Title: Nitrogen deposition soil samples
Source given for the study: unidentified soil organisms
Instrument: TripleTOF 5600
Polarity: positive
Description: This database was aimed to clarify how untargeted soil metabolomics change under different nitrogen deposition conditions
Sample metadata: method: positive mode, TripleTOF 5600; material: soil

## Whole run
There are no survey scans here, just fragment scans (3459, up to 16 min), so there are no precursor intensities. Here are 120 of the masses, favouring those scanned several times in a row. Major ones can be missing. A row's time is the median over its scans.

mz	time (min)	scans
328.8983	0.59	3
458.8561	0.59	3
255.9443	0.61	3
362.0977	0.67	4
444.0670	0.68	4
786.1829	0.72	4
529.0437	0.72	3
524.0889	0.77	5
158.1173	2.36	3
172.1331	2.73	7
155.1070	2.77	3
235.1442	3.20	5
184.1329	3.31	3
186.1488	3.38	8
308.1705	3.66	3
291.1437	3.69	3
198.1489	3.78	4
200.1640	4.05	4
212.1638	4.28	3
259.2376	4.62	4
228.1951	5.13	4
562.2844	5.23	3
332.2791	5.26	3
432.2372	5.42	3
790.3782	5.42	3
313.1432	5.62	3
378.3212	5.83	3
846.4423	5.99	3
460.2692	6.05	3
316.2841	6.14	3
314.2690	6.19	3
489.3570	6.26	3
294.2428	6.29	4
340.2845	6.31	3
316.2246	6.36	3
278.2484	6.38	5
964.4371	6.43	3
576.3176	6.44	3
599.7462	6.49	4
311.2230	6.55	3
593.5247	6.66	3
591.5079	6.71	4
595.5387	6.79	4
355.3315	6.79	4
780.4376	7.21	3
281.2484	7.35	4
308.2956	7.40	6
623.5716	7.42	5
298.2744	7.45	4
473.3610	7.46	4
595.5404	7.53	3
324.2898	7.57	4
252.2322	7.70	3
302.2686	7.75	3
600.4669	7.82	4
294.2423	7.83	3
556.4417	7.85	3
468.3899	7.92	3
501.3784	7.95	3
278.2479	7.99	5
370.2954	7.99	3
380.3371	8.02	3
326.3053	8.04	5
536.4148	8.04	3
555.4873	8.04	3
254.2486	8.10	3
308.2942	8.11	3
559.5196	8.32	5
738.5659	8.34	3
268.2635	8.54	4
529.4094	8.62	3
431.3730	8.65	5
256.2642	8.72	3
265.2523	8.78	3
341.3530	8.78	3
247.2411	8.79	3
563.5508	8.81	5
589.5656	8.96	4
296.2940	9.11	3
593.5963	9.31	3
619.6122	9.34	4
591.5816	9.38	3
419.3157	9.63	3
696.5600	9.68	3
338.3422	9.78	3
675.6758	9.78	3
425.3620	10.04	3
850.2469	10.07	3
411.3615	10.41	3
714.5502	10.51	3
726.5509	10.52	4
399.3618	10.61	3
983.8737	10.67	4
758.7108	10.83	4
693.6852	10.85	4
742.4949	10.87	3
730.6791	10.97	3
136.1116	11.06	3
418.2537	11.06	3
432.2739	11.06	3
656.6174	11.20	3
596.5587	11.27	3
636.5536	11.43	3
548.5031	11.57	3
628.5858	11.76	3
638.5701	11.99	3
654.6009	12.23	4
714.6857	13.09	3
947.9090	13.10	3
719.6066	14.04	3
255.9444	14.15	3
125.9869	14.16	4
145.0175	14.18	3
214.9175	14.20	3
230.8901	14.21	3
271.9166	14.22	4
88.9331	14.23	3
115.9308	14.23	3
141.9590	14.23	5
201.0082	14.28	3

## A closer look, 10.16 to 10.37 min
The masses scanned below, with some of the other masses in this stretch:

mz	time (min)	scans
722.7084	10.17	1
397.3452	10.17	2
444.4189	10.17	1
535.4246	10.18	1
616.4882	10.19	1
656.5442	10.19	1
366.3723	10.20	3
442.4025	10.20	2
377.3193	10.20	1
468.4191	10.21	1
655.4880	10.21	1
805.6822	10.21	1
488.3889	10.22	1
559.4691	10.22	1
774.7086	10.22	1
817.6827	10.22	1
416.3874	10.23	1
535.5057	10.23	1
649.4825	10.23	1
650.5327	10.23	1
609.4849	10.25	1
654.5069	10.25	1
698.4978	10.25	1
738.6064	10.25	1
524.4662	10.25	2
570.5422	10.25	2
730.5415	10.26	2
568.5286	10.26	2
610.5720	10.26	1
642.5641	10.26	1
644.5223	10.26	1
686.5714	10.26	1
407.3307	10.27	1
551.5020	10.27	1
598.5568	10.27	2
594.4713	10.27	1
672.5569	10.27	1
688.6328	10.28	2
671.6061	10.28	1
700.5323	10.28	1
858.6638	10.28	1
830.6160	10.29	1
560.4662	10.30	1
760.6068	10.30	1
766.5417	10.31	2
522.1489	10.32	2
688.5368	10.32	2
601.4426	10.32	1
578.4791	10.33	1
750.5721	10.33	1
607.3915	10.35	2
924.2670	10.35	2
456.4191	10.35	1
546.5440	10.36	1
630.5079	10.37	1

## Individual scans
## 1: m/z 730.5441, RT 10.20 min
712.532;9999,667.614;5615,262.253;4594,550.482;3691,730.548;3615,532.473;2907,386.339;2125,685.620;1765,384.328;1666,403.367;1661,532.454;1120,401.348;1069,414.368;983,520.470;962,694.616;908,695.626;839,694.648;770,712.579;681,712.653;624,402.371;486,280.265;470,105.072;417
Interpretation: Tentative composition C40H76NO10+.

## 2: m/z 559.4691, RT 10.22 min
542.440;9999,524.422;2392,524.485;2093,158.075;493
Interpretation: Ranked ion formulas (unconfirmed): C31H63N2O6+, score 0.19.

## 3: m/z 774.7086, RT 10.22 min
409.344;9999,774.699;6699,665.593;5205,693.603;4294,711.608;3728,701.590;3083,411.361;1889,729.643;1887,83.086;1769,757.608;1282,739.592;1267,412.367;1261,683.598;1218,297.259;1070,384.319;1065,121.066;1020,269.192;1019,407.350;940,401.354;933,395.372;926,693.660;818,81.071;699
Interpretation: Low-mass fragments fit 121.066 C8H9O+, 83.086 C6H11+, 81.071 C6H9+.

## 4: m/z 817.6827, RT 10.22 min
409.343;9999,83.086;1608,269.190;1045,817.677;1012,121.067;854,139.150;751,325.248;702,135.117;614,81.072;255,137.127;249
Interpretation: Ion formula C58H89O2+; adduct and structure open.

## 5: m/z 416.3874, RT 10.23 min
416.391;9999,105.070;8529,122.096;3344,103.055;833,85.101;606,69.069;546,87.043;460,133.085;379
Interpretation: Ion C28H50NO+, likely [M+H]+ of C28H49NO; structure open. Class: Fatty Acyls.
Annotated peaks:
- 69.069 = C5H9+
- 85.101 = C6H13+
- 103.055 = C8H7+
- 105.070 = C8H9+
- 122.096 = C8H12N+
- 416.391 = C28H50NO+ (precursor)
Ranked candidates for C28H49NO [M+H]+:
- CCCCCCCCCCCCCCCCCCCC(=O)NCCc1ccccc1 (in silico) 17%
- not listed 83%

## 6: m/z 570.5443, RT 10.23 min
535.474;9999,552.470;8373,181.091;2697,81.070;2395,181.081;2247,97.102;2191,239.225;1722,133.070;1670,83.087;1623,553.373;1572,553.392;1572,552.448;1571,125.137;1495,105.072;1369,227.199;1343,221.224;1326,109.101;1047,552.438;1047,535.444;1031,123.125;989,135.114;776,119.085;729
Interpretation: Tentative composition C35H72NO4+. Some main peaks are unassigned, so the spectrum may be mixed.

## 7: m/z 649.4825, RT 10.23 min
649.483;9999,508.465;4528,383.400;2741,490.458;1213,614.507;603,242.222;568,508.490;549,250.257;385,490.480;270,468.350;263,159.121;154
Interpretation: Ion C40H66NaO5+, likely [M+Na]+ of C40H66O5; structure open. This ion alone may not settle the call.
Annotated peaks:
- 490.458 = C36H58+•
- 649.483 = C40H66NaO5+ (precursor)

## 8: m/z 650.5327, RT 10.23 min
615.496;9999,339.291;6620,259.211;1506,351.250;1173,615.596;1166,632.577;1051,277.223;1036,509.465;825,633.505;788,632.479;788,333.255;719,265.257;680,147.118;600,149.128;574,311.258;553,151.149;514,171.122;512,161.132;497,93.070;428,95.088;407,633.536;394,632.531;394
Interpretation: Tentative composition C39H72NO6+.
Annotated peaks:
- 93.070 = C7H9+
- 147.118 = C11H15+
- 151.149 = C11H19+
- 161.132 = C12H17+
- 311.258 = C19H35O3+
- 339.291 = C21H39O3+
- 615.496 = C39H67O5+ loss of H2O + NH3

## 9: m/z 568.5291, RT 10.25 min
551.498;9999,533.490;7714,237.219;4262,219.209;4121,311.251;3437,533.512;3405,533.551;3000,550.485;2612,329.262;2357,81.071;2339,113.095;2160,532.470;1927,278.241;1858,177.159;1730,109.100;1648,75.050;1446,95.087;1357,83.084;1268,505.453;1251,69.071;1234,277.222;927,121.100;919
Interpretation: Ion C35H70NO4+, likely [M+NH4]+ of C35H66O4; structure open.

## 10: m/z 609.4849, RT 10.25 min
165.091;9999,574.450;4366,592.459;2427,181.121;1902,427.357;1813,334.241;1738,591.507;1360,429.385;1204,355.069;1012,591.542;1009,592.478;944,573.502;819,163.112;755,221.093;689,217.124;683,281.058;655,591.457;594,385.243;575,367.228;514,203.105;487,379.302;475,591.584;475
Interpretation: Precursor loses NH3 to 592.459, H2O + NH3 to 574.450. Ranked ion formulas (unconfirmed): C35H65N2O6+, score 0.51. Top candidate: [M+NH4]+ of C35H61NO6. Under C35H65N2O6+: fragments: 592.459 C35H62NO6+, 574.450 C35H60NO5+, 429.385 C28H49N2O+, 427.357 C24H47N2O4+, 221.093 C11H13N2O3+, 217.124 C14H17O2+, 181.121 C11H17O2+, 165.091 C10H13O2+, 163.112 C11H15O+.

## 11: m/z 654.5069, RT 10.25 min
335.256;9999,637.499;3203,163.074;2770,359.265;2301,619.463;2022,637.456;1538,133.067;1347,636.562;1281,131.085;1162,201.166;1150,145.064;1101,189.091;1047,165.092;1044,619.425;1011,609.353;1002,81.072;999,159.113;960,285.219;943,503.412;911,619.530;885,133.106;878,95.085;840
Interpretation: Tentative composition C41H68NO5+.

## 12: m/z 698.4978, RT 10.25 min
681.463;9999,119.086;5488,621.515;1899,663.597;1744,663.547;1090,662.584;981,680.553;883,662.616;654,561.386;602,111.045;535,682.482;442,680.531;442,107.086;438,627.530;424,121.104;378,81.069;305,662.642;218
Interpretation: Low-mass fragments fit 119.086 C9H11+, 111.045 C6H7O2+. Ranked ion formulas (unconfirmed): C42H68NO7+, score 0.27.

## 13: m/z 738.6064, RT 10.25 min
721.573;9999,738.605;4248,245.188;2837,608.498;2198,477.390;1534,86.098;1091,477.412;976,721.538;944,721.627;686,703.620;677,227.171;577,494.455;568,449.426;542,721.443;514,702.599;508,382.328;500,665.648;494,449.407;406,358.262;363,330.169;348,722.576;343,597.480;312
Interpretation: Ion C41H80N5O6+, likely [M+NH4]+ of C41H76N4O6; structure open.

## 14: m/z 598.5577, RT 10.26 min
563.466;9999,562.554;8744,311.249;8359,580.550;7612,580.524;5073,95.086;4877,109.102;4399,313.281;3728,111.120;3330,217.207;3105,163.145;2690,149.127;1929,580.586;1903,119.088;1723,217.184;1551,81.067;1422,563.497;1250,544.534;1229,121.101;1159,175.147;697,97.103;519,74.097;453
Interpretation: Precursor loses H2O to 580.550. Low-mass fragments fit 121.101 C9H13+, 109.102 C8H13+, 97.103 C7H13+, 95.086 C7H11+.

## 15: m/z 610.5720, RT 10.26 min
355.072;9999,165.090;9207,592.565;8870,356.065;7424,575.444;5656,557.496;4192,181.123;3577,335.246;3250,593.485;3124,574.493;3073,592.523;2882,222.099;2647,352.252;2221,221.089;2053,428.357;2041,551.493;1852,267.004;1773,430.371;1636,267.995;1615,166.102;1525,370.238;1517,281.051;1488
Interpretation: Precursor loses H2O to 592.565.

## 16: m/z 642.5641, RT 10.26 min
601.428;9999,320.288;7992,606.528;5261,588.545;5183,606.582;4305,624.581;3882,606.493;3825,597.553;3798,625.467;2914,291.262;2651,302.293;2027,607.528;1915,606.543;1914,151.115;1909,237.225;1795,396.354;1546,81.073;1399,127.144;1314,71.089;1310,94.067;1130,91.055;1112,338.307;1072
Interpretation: Tentative composition C38H76NO6+. A better scan would help confirm this. Some main peaks are unassigned, so the spectrum may be mixed.

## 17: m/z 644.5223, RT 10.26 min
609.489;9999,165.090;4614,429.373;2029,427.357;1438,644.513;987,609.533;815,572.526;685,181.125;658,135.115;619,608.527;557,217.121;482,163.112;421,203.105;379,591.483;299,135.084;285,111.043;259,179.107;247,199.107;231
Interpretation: Comes out with scan 7, and together they fit one molecule, C40H66O5, as [M+Na]+ there and [M+NH4]+ here. The ion is then C40H70NO5+.
Annotated peaks:
- 163.112 = C11H15O+
- 165.090 = C10H13O2+
- 427.357 = C29H47O2+
- 429.373 = C29H49O2+
- 609.489 = C40H65O4+ loss of H2O + NH3

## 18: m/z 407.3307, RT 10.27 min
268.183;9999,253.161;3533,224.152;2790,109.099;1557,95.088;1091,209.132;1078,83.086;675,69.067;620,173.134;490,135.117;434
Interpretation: Ranked ion formulas (unconfirmed): C29H43O+, score 0.70. Under C29H43O+: peaks explained: 253.161 C18H21O+, 209.132 C16H17+, 173.134 C13H17+, 135.117 C10H15+, 83.086 C6H11+.

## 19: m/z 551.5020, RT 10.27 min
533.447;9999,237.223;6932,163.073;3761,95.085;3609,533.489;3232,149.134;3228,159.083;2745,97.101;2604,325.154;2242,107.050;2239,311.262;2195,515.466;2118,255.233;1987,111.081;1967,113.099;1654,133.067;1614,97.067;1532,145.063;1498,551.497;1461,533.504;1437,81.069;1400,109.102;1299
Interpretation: Elutes with scan 9, and the two masses fit one molecule, C35H66O4, as [M+NH4]+ there and [M+H]+ here. That would make the ion C35H67O4+.

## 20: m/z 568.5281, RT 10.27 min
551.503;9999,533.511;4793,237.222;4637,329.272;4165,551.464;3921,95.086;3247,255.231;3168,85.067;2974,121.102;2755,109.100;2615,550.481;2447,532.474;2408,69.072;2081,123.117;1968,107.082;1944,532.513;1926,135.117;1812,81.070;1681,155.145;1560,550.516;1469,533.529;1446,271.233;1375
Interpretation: Tentative composition C35H70NO4+.
Annotated peaks:
- 81.070 = C6H9+
- 95.086 = C7H11+
- 109.100 = C8H13+
- 121.102 = C9H13+
- 123.117 = C9H15+
- 135.117 = C10H15+
- 237.222 = C16H29O+
- 255.231 = C16H31O2+
- 532.513 = C35H66NO2+ loss of 2 H2O
- 551.503 = C35H67O4+ loss of NH3
Ranked candidates for C35H66O4 [M+NH4]+:
- 8-[(Z)-nonadec-9-enoyl]oxyhexadecanoic acid, CCCCCCCCCC=CCCCCCCCC(=O)OC(CCCCCCCC)CCCCCCC(=O)O 5%
- 8-[(Z)-heptadec-10-enoyl]oxyoctadecanoic acid, CCCCCCC=CCCCCCCCCC(=O)OC(CCCCCCCCCC)CCCCCCC(=O)O 4%
- 2-[(Z)-pentadec-10-enoyl]oxyicosanoic acid, CCCCC=CCCCCCCCCC(=O)OC(CCCCCCCCCCCCCCCCCC)C(=O)O 4%
- 2-[(Z)-heptadec-10-enoyl]oxyoctadecanoic acid, CCCCCCC=CCCCCCCCCC(=O)OC(CCCCCCCCCCCCCCCC)C(=O)O 4%
- 5-[(Z)-heptadec-10-enoyl]oxyoctadecanoic acid, CCCCCCC=CCCCCCCCCC(=O)OC(CCCCCCCCCCCCC)CCCC(=O)O 4%
- not listed 79%

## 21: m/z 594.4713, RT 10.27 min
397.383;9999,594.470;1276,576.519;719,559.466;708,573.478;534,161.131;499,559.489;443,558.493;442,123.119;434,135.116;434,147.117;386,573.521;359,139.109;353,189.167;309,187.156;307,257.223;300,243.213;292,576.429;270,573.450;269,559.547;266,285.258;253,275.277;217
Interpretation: [M+NH4]+ of C35H60O6; a weak lead is Daucosterol, CCC(CCC(C)C1CCC2C3CC=C4CC(OC5OC(CO)C(O)C(O)C5O)CCC4(C)C3CCC12C)C(C)C or something close to it. Class: Steroids and steroid derivatives.
Annotated peaks:
- 397.383 = C29H49+
- 594.470 = C35H64NO6+ (precursor)

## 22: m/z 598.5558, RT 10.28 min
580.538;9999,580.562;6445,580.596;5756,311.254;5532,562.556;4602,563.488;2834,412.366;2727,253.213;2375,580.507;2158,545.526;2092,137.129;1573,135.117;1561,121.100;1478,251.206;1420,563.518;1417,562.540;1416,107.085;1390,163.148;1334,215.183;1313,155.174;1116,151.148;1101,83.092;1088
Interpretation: Tentative composition C40H72NO2+.

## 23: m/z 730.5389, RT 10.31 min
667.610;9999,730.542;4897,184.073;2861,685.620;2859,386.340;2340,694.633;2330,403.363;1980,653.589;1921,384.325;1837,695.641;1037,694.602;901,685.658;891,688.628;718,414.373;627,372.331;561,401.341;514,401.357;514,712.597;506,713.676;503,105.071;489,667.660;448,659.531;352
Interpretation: Tentative composition C40H77NO8P+.

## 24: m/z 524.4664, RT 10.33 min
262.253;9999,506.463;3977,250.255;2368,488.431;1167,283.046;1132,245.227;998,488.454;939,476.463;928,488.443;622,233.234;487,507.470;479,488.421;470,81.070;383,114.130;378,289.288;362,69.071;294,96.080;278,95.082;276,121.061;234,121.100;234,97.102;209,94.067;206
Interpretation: Tentatively the lipid Cer 32:2;O3 (C32H61NO4, [M+H]+).
Annotated peaks:
- 245.227 = C18H29+
- 250.255 = C17H32N+
- 262.253 = C18H32N+

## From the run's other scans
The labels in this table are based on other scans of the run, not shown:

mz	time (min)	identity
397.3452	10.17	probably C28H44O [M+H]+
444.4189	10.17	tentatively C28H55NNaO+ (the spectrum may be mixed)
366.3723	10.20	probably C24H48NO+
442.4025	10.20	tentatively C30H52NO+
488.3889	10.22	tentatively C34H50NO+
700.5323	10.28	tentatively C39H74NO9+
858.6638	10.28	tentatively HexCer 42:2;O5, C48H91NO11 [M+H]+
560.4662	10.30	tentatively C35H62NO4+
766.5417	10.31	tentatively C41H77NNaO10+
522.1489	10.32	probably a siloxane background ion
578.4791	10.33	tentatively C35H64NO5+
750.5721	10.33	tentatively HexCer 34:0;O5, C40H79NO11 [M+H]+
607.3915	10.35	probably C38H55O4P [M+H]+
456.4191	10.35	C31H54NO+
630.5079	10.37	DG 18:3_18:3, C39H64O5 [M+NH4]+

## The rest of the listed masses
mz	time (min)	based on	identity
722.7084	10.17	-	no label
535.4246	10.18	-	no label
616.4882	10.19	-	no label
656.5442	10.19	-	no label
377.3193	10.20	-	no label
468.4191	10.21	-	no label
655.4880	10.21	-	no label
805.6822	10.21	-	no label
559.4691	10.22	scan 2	no label
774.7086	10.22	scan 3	no label
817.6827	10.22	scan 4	probably C58H89O2+
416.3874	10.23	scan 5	probably C28H49NO [M+H]+
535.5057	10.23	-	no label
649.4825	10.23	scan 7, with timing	probably [M+Na]+ of the molecule that gives 644.5223 (C40H66O5)
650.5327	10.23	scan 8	tentatively C39H72NO6+
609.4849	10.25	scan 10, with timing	probably [M+H-H2O]+ of the molecule that gives 644.5223 (C40H66O5)
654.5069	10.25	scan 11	tentatively C41H68NO5+
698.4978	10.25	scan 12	no label
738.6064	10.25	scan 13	probably C41H76N4O6 [M+NH4]+
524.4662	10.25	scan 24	tentatively Cer 32:2;O3, C32H61NO4 [M+H]+
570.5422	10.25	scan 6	tentatively C35H72NO4+ (the spectrum may be mixed)
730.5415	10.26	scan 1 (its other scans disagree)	tentatively C40H76NO10+
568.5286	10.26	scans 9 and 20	probably C35H66O4 [M+NH4]+
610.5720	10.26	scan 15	no label
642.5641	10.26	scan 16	tentatively C38H76NO6+ (the spectrum may be mixed)
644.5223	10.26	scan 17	probably C40H66O5 [M+NH4]+
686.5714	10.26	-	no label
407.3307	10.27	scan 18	no label
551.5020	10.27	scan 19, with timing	probably [M+H]+ of the molecule that gives 568.5286 (C35H66O4)
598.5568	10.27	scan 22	tentatively C40H72NO2+
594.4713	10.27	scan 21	tentatively Daucosterol or an isomer, C35H60O6 [M+NH4]+
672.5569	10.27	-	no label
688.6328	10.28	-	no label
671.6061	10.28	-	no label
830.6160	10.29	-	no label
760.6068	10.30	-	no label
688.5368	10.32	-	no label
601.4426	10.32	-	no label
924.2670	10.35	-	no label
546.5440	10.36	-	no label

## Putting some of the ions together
- At 10.26 min, 2 masses probably come from one molecule, C35H66O4: 568.5286 [M+NH4]+ and 551.5020 [M+H]+.
- At 10.26 min, 3 masses probably come from one molecule, C40H66O5: 644.5223 [M+NH4]+, 649.4825 [M+Na]+ and 609.4849 [M+H-H2O]+.